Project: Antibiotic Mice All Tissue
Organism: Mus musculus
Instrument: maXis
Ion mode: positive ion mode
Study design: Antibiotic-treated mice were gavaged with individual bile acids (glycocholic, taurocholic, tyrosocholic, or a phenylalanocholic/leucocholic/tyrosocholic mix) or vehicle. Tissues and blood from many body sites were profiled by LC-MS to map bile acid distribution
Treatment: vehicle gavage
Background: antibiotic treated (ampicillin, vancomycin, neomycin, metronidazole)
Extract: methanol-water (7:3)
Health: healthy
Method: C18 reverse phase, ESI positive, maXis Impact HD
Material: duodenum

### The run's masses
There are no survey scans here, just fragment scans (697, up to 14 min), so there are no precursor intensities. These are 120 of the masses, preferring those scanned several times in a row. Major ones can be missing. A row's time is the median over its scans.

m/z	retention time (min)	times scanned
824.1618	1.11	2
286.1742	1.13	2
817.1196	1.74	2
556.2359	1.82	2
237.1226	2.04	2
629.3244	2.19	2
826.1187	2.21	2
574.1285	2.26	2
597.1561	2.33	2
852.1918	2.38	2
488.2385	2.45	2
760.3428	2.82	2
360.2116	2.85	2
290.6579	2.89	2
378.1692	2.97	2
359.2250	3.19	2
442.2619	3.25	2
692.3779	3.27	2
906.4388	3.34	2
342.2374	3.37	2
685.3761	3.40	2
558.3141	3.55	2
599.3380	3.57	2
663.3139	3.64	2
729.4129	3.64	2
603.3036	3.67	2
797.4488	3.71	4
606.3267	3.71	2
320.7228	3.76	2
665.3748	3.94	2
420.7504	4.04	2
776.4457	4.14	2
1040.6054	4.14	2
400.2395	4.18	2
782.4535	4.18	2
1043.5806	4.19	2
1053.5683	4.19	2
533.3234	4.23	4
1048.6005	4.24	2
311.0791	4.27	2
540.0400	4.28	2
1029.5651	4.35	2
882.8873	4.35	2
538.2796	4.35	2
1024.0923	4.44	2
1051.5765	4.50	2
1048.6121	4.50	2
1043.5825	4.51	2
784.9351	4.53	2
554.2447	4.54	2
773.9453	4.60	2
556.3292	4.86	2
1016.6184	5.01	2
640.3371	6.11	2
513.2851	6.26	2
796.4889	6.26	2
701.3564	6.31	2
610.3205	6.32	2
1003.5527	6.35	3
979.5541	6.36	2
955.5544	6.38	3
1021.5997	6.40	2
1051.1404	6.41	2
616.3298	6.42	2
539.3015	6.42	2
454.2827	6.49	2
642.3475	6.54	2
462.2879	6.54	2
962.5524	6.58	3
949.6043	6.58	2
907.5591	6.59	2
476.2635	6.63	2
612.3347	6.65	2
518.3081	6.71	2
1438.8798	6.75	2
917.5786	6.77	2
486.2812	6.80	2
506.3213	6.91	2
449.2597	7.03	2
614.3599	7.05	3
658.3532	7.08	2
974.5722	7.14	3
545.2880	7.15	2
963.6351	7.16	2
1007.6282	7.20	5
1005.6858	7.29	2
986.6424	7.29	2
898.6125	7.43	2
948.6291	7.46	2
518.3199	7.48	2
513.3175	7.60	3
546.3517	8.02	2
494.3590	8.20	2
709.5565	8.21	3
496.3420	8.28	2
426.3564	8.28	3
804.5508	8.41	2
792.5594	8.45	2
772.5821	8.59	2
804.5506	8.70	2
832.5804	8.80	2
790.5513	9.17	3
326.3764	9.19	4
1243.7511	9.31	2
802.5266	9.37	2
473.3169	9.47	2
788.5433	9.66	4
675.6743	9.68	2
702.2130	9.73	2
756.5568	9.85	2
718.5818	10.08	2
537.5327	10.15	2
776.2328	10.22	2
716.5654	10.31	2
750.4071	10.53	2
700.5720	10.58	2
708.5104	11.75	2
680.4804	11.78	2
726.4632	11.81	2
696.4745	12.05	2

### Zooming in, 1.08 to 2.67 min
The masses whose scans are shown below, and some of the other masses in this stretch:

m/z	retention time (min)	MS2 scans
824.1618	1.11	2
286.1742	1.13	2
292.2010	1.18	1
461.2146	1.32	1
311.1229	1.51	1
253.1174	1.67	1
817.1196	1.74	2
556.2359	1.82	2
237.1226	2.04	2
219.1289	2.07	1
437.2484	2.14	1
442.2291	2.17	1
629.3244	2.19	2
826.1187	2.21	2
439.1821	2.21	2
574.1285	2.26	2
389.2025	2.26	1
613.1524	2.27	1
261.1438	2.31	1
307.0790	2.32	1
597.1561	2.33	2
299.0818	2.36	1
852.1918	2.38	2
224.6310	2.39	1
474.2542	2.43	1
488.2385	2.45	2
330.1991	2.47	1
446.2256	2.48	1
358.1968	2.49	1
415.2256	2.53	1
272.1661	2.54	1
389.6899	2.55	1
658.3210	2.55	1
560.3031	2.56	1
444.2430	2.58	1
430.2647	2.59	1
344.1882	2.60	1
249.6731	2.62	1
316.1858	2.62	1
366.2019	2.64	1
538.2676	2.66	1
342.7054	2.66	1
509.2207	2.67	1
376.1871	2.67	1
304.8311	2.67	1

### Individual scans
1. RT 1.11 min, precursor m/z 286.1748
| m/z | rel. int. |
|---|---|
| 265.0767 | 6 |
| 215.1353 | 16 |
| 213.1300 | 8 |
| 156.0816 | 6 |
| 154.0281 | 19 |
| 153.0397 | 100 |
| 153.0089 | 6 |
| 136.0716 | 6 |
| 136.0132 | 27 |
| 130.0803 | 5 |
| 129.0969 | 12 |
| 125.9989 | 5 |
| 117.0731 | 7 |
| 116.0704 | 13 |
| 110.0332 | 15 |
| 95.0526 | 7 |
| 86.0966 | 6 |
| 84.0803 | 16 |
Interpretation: Tentative composition C13H24N3O4+. This spectrum alone may not be enough to confirm it. Some main peaks are unassigned, so the spectrum may be mixed.

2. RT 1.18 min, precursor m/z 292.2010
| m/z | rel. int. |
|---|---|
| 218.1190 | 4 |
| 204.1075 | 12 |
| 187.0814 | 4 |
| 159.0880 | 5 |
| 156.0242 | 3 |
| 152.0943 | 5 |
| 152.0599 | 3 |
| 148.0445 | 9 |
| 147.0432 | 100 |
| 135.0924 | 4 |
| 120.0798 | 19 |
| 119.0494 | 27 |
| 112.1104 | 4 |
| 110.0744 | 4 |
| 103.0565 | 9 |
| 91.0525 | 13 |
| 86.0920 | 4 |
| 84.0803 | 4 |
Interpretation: Assigned product ions: 147.0432 C9H7O2+, 120.0798 C8H10N+, 119.0494 C8H7O+. Tentative composition C16H26N3O2+.
Possible structures for C16H25N3O2 [M+H]+ (probability): p-Coumaroyl spermidine, NCCCNCCCCNC(=O)C=Cc1ccc(O)cc1: 0.40 | not listed: 0.60

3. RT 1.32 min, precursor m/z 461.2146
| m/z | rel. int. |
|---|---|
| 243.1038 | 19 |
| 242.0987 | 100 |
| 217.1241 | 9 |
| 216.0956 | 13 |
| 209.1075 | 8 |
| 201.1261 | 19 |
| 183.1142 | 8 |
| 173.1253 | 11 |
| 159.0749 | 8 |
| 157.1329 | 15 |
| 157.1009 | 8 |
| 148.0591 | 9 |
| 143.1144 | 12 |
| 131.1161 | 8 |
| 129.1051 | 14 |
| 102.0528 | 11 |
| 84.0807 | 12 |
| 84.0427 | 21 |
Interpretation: Low-mass fragments fit 157.1009 C12H13+, 84.0807 C5H10N+. No confident formula. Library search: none.

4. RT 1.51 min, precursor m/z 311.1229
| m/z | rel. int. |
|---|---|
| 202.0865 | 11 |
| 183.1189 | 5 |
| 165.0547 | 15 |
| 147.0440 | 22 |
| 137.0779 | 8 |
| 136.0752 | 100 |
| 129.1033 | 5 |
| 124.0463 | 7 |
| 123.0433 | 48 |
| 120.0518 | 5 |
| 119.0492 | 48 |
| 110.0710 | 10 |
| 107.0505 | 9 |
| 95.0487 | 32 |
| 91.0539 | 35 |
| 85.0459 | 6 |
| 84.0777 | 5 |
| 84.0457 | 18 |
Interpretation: Peaks explained: 136.0752 C8H10NO+, 119.0492 C8H7O+. Likely Glutamyltyrosine, NC(CCC(=O)NC(Cc1ccc(O)cc1)C(=O)O)C(=O)O (C14H18N2O6, [M+H]+). Likely class: Carboxylic acids and derivatives.
Possible structures for C14H18N2O6 [M+H]+ (probability): Glutamyltyrosine, NC(CCC(=O)NC(Cc1ccc(O)cc1)C(=O)O)C(=O)O: 0.90 | not listed: 0.10

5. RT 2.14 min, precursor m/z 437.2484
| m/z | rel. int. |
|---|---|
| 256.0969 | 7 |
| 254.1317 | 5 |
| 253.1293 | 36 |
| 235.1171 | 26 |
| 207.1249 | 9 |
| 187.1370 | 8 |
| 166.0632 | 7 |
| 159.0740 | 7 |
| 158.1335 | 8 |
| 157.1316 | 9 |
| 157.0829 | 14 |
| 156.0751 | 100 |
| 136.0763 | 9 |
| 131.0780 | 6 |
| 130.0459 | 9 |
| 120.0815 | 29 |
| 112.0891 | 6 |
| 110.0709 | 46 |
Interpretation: Assigned product ions: 253.1293 C11H17N4O3+, 110.0709 C5H8N3+. Ion C20H33N6O5+, likely [M+H]+ of C20H32N6O5; structure open.
Possible structures for C20H32N6O5 [M+H]+ (probability): CCC(C)C(NC(=O)C(C)N)C(=O)N1CCCC1C(=O)NC(Cc1cnc[nH]1)C(=O)O (in silico): 0.11 | CC(C)CC(NC(=O)C(C)N)C(=O)N1CCCC1C(=O)NC(Cc1cnc[nH]1)C(=O)O (in silico): 0.07 | not listed: 0.82

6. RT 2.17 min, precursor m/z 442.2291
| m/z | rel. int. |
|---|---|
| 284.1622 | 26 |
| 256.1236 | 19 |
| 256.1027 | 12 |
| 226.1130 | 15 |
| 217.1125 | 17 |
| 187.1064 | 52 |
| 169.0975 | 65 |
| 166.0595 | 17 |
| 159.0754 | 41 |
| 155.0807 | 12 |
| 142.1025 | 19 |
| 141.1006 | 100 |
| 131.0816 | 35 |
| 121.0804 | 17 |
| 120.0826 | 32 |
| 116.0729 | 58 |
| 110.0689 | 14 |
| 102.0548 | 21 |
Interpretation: Peaks explained: 187.1064 C8H15N2O3+, 169.0975 C8H13N2O2+, 159.0754 C6H11N2O3+, 131.0816 C5H11N2O2+. Ion C19H32N5O7+, likely [M+H]+ of C19H31N5O7; structure open.
Possible structures for C19H31N5O7 [M+H]+ (probability): CC(N)C(=O)NC(CO)C(=O)N1CCCC1C(=O)NC(C)C(=O)N1CCCC1C(=O)O (in silico): 0.11 | CC(NC(=O)C1CCCN1C(=O)C(C)NC(=O)C(N)CO)C(=O)N1CCCC1C(=O)O (in silico): 0.06 | not listed: 0.83

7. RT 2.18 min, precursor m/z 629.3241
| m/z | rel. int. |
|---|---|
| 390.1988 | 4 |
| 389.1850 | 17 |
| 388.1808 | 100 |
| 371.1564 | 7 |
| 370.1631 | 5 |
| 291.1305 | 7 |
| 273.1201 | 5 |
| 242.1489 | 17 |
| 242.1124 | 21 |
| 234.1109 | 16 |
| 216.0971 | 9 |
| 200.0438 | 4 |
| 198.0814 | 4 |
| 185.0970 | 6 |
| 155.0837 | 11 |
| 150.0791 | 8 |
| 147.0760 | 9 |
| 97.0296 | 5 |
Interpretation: Fragment formulas: 388.1808 C15H26N5O7+, 371.1564 C15H23N4O7+, 242.1489 C11H20N3O3+, 234.1109 C13H16NO3+, 155.0837 C12H11+, 147.0760 C5H11N2O3+. Ion C26H45N8O10+, likely [M+H]+ of C26H44N8O10; structure open.

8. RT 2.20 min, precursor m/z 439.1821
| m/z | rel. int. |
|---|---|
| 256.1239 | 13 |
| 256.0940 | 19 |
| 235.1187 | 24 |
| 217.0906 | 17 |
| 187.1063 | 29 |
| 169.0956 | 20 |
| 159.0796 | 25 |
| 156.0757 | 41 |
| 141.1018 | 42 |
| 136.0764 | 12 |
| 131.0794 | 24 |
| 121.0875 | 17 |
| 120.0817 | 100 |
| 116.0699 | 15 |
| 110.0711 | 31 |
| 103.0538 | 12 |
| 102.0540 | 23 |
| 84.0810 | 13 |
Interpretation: Low-mass fragments fit 116.0699 C5H10NO2+, 103.0538 C8H7+, 102.0540 C4H8NO2+, 84.0810 C5H10N+. No confident formula. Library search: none.

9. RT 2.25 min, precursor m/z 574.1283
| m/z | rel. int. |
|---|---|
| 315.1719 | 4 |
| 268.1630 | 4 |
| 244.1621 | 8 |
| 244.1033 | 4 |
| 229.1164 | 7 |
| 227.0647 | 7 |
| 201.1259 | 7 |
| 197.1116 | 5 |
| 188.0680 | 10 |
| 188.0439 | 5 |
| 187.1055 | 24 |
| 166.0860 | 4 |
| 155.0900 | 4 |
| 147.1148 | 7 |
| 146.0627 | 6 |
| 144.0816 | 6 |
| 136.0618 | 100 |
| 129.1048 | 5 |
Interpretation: Fragment formulas: 197.1116 C6H17N2O5+, 166.0860 C9H12NO2+. Ion C19H25N7O12P+, likely [M+H]+ of C19H24N7O12P; structure open.
Possible structures for C19H24N7O12P [M+H]+ (probability): Nc1ncnc2c1ncn2C1OC(CO)C(OP(=O)(O)OCC2OC(n3ccc(=O)[nH]c3=O)C(O)C2O)C1O: 0.40 | Uridylyladenosine, Nc1ncnc2c1ncn2C1OC(COP(=O)(O)OC2C(CO)OC(n3ccc(=O)[nH]c3=O)C2O)C(O)C1O: 0.07 | Nc1ncnc2c1ncn2C1OC(COP(=O)(O)OC2C(O)C(CO)OC2n2ccc(O)nc2=O)C(O)C1O: 0.06 | Nc1ncnc2c1ncn2C1OC(CC2(CO)OC(n3ccc(=O)[nH]c3=O)C(O)C2OP(=O)(O)O)C(O)C1O: 0.04 | not listed: 0.43

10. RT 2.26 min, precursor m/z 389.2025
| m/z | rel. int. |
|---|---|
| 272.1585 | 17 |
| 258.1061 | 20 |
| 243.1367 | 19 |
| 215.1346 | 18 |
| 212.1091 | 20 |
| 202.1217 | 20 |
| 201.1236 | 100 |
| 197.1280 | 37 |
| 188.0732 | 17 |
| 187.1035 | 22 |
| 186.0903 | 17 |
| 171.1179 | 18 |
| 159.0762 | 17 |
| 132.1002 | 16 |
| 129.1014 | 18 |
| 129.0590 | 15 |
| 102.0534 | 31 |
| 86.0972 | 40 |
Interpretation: Low-mass fragments fit 102.0534 C4H8NO2+, 86.0972 C5H12N+. Often a marker: 86.0972 (leucine or isoleucine immonium); isomers are possible. No confident formula. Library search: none.

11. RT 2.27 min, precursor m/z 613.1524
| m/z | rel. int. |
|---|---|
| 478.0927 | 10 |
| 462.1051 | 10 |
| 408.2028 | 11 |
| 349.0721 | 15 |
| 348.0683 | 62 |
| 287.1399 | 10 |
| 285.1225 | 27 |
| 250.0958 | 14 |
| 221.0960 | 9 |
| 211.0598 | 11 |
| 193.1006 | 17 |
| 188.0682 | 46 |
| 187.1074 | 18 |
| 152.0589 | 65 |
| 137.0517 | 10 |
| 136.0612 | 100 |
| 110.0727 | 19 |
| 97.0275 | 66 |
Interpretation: Ion C20H26N10O11P+, likely [M+H]+ of C20H25N10O11P; structure open. Likely class: Purine nucleotides.
Possible structures for C20H25N10O11P [M+H]+ (probability): Nc1nc2c(ncn2C2OC(COP(=O)(O)OC3C(CO)OC(n4cnc5c(N)ncnc54)C3O)C(O)C2O)c(=O)[nH]1: 0.23 | Nc1nc2c(ncn2C2OC(CO)C(O)C2OP(=O)(O)OCC2OC(n3cnc4c(N)ncnc43)C(O)C2O)c(=O)[nH]1: 0.14 | Nc1nc2c(ncn2C2OC(CO)C(OP(=O)(O)OCC3OC(n4cnc5c(N)ncnc54)C(O)C3O)C2O)c(=O)[nH]1: 0.09 | NC1=NC(=O)C2N=CN(C3OC(CO)C(O)C3OP(=O)(O)OCC3OC(n4cnc5c(N)ncnc54)C(O)C3O)C2=N1: 0.04 | Nc1nc2c(ncn2C2OC(COP(=O)(O)OCC3OC(n4cnc5c(N)ncnc54)C(O)C3O)C(O)C2O)c(=O)[nH]1: 0.04 | not listed: 0.46

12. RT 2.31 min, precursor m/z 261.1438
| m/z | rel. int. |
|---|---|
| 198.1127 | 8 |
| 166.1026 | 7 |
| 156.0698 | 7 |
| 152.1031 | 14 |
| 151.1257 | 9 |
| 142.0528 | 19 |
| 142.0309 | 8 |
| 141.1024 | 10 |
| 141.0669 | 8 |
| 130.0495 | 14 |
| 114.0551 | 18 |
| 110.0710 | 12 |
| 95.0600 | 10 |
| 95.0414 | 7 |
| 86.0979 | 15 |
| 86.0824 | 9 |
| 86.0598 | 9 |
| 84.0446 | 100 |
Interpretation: Fragment formulas: 130.0495 C5H8NO3+, 114.0551 C5H8NO2+, 84.0446 C4H6NO+. Ion C11H21N2O5+, likely [M+H]+ of C11H20N2O5; structure open.
Possible structures for C11H20N2O5 [M+H]+ (probability): gamma-Glutamylleucine, CC(C)CC(NC(=O)CCC(N)C(=O)O)C(=O)O: 0.07 | gamma-Glu-Ile, CCC(C)C(NC(=O)CCC(N)C(=O)O)C(=O)O: 0.05 | not listed: 0.88

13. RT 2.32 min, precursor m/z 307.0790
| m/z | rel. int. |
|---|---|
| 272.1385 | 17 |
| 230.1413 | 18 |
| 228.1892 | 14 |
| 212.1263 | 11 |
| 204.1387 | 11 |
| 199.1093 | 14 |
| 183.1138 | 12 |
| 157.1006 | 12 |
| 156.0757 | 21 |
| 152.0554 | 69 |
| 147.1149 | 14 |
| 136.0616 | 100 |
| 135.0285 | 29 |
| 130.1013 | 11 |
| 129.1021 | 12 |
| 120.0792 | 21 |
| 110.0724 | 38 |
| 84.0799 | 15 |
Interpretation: Low-mass fragments fit 84.0799 C5H10N+. No confident formula. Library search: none.

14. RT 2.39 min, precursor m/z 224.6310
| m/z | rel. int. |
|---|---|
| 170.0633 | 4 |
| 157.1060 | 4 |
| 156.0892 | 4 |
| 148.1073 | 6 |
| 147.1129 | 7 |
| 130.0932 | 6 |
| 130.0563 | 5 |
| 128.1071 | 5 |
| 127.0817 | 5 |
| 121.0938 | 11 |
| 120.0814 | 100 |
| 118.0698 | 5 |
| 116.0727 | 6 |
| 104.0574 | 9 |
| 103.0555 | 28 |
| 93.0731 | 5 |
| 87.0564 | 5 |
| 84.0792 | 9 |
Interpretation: No confident formula. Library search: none.

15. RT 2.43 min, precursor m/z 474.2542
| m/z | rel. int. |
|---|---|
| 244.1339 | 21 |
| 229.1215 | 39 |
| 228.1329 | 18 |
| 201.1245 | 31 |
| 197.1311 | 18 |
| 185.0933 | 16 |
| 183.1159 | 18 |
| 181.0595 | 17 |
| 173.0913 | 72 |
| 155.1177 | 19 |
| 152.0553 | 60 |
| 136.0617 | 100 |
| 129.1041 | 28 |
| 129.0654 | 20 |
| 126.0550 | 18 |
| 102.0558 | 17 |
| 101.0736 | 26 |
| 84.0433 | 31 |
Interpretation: Tentative composition C20H36N5O8+. This spectrum alone may not be enough to confirm it.

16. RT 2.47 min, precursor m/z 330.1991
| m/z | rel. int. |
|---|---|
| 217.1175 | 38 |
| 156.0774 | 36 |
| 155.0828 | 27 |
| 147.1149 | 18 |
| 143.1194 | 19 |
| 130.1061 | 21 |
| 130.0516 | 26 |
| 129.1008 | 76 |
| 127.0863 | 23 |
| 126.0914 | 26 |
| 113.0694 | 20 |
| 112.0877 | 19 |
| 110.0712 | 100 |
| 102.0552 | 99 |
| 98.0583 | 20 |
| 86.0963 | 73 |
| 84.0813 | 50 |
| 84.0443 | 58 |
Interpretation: Low-mass fragments fit 102.0552 C4H8NO2+, 86.0963 C5H12N+, 84.0813 C5H10N+, 84.0443 C4H6NO+. Often a marker: 86.0963 (leucine or isoleucine immonium), 84.0813 (lysine or pipecolate immonium), 84.0443 (glutamate or glutamine fragment); isomers are possible. No confident formula. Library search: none.

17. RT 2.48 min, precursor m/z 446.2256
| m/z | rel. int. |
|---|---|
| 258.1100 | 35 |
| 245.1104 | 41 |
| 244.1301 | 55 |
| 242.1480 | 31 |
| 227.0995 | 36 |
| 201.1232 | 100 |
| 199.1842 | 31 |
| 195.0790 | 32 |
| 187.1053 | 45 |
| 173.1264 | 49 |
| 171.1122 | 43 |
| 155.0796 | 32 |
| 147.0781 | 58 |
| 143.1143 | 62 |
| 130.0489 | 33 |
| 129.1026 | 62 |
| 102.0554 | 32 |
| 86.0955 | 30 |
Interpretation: Low-mass fragments fit 130.0489 C5H8NO3+, 129.1026 C6H13N2O+, 102.0554 C4H8NO2+, 86.0955 C5H12N+. Often a marker: 86.0955 (leucine or isoleucine immonium); isomers are possible. No confident formula. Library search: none.

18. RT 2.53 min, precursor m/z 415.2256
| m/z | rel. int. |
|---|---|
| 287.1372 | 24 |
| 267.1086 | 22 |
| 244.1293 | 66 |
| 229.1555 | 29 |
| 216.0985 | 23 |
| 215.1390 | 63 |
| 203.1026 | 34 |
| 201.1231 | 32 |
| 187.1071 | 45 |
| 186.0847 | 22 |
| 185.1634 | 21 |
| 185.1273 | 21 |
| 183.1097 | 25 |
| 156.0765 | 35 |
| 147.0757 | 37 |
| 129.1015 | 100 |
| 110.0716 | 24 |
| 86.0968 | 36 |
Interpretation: Low-mass fragments fit 86.0968 C5H12N+. Often a marker: 86.0968 (leucine or isoleucine immonium); isomers are possible. No confident formula. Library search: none.

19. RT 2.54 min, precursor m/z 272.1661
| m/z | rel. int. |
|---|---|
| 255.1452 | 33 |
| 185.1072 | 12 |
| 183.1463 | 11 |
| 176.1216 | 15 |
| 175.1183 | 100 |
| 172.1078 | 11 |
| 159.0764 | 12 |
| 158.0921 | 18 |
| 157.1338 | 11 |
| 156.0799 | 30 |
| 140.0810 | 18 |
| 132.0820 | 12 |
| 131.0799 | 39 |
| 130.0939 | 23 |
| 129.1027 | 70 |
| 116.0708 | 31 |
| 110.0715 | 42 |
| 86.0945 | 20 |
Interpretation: Low-mass fragments fit 131.0799 C5H11N2O2+, 116.0708 C5H10NO2+. No confident formula. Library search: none.

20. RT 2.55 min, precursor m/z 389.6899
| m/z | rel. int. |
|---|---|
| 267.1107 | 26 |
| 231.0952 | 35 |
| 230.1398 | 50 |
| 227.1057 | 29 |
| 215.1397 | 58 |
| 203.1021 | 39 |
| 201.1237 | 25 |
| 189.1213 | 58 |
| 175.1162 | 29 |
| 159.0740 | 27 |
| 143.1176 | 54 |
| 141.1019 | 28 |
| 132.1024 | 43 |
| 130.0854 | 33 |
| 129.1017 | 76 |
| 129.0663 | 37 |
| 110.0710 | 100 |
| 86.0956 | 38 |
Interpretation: Low-mass fragments fit 132.1024 C6H14NO2+, 86.0956 C5H12N+. Often a marker: 86.0956 (leucine or isoleucine immonium); isomers are possible. No confident formula. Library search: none.

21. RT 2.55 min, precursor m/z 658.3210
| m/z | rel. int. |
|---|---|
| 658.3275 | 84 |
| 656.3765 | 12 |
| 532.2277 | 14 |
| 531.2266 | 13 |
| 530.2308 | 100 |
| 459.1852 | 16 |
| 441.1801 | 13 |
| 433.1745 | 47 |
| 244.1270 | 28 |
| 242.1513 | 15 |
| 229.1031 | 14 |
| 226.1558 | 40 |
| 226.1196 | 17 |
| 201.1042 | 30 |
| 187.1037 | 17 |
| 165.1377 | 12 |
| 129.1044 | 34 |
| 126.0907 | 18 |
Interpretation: Low-mass fragments fit 165.1377 C10H17N2+. No confident formula. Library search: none.

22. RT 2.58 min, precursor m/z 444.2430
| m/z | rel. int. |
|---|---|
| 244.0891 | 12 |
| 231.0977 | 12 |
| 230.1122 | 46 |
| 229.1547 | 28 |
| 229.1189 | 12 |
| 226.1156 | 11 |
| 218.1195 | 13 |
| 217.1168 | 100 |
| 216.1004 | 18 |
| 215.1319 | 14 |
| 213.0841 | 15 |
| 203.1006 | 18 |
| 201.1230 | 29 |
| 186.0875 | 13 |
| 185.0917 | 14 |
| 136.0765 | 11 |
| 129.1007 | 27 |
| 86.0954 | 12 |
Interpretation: Low-mass fragments fit 86.0954 C5H12N+. No confident formula. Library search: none.

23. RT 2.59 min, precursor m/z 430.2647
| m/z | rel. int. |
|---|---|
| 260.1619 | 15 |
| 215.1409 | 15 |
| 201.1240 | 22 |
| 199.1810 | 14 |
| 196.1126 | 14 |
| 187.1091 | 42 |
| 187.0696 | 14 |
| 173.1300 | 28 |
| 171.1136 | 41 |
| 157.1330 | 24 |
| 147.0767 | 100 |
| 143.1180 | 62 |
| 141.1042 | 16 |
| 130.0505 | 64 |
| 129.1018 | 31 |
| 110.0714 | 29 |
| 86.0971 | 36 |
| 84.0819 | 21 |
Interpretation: Assigned product ions: 147.0767 C5H11N2O3+, 143.1180 C7H15N2O+, 130.0505 C5H8NO3+, 86.0971 C5H12N+. Ion C19H36N5O6+, likely [M+H]+ of C19H35N5O6; structure open.

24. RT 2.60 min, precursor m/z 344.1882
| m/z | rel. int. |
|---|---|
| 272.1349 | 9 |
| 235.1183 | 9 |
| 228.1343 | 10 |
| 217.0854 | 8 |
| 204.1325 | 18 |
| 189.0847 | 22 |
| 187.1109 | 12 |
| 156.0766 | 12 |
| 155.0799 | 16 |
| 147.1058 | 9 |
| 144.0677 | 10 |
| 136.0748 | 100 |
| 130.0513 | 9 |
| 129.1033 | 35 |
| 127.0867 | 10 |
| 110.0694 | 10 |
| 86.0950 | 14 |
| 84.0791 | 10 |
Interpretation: Low-mass fragments fit 127.0867 C6H11N2O+, 86.0950 C5H12N+. No confident formula. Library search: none.

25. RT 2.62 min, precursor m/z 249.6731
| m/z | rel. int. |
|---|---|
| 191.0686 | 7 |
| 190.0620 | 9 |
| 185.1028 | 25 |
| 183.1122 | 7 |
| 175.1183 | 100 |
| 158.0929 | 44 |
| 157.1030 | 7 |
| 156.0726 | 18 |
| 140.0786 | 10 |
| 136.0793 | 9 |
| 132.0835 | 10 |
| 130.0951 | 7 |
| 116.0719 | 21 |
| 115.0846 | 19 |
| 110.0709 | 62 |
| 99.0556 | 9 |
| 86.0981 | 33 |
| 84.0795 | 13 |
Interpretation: No confident formula. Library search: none.

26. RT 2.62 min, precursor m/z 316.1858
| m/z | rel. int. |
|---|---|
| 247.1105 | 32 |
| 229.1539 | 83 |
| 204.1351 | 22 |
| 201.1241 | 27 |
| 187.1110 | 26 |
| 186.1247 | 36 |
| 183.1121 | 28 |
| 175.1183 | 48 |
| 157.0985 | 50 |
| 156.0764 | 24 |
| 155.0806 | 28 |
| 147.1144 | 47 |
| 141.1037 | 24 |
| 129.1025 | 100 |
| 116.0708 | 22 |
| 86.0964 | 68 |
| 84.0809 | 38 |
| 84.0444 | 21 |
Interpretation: Fragments: 229.1539 C11H21N2O3+, 129.1025 C6H13N2O+. Ion C14H26N3O5+, likely [M+H]+ of C14H25N3O5; structure open.

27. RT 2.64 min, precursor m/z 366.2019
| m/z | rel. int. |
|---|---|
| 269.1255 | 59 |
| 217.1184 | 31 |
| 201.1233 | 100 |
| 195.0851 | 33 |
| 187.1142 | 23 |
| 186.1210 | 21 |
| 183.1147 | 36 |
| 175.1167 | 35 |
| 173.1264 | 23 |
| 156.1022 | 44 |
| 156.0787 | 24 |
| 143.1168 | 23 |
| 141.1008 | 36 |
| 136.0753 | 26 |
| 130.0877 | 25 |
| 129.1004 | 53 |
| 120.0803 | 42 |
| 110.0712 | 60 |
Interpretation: Fragment formulas: 201.1233 C9H17N2O3+, 183.1147 C14H15+, 156.1022 C8H14NO2+, 141.1008 C7H13N2O+, 120.0803 C8H10N+, 110.0712 C5H8N3+. Tentative composition C18H28N3O5+.
Possible structures for C18H27N3O5 [M+H]+ (probability): Ser-Leu-Phe, CC(C)CC(NC(=O)C(N)CO)C(=O)NC(Cc1ccccc1)C(=O)O: 0.20 | Ser-Ile-Phe, CCC(C)C(NC(=O)C(N)CO)C(=O)NC(Cc1ccccc1)C(=O)O: 0.05 | Leu-Ser-Phe, CC(C)CC(N)C(=O)NC(CO)C(=O)NC(Cc1ccccc1)C(=O)O: 0.05 | CC(C)CC(NC(=O)C(O)CN)C(=O)NC(Cc1ccccc1)C(=O)O: 0.03 | not listed: 0.67

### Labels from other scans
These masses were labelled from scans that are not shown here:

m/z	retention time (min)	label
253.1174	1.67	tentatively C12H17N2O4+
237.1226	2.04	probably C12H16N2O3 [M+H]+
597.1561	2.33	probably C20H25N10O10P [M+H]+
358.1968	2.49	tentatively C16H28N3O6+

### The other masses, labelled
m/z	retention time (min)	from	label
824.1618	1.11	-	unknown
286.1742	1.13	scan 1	tentatively C13H24N3O4+ (the spectrum may be mixed)
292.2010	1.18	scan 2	tentatively C16H26N3O2+
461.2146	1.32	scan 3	unknown
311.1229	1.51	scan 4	likely Glutamyltyrosine, C14H18N2O6 [M+H]+
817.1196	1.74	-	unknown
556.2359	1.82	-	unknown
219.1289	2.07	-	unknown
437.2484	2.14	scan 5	probably C20H32N6O5 [M+H]+
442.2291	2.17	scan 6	probably C19H31N5O7 [M+H]+
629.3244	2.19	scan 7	probably C26H44N8O10 [M+H]+
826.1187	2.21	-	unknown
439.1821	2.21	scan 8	unknown
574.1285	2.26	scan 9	probably C19H24N7O12P [M+H]+
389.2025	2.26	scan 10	unknown
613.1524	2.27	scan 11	probably C20H25N10O11P [M+H]+
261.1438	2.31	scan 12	probably C11H20N2O5 [M+H]+
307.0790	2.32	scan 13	unknown
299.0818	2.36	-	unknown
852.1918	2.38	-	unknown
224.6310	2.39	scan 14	unknown
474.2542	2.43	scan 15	tentatively C20H36N5O8+
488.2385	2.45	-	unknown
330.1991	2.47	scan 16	unknown
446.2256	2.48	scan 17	unknown
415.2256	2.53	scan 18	unknown
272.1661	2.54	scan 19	unknown
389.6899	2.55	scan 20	unknown
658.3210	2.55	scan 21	unknown
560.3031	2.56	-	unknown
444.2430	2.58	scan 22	unknown
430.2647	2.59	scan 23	probably C19H35N5O6 [M+H]+
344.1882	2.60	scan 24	unknown
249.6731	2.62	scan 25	unknown
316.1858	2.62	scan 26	probably C14H25N3O5 [M+H]+
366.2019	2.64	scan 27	tentatively C18H28N3O5+
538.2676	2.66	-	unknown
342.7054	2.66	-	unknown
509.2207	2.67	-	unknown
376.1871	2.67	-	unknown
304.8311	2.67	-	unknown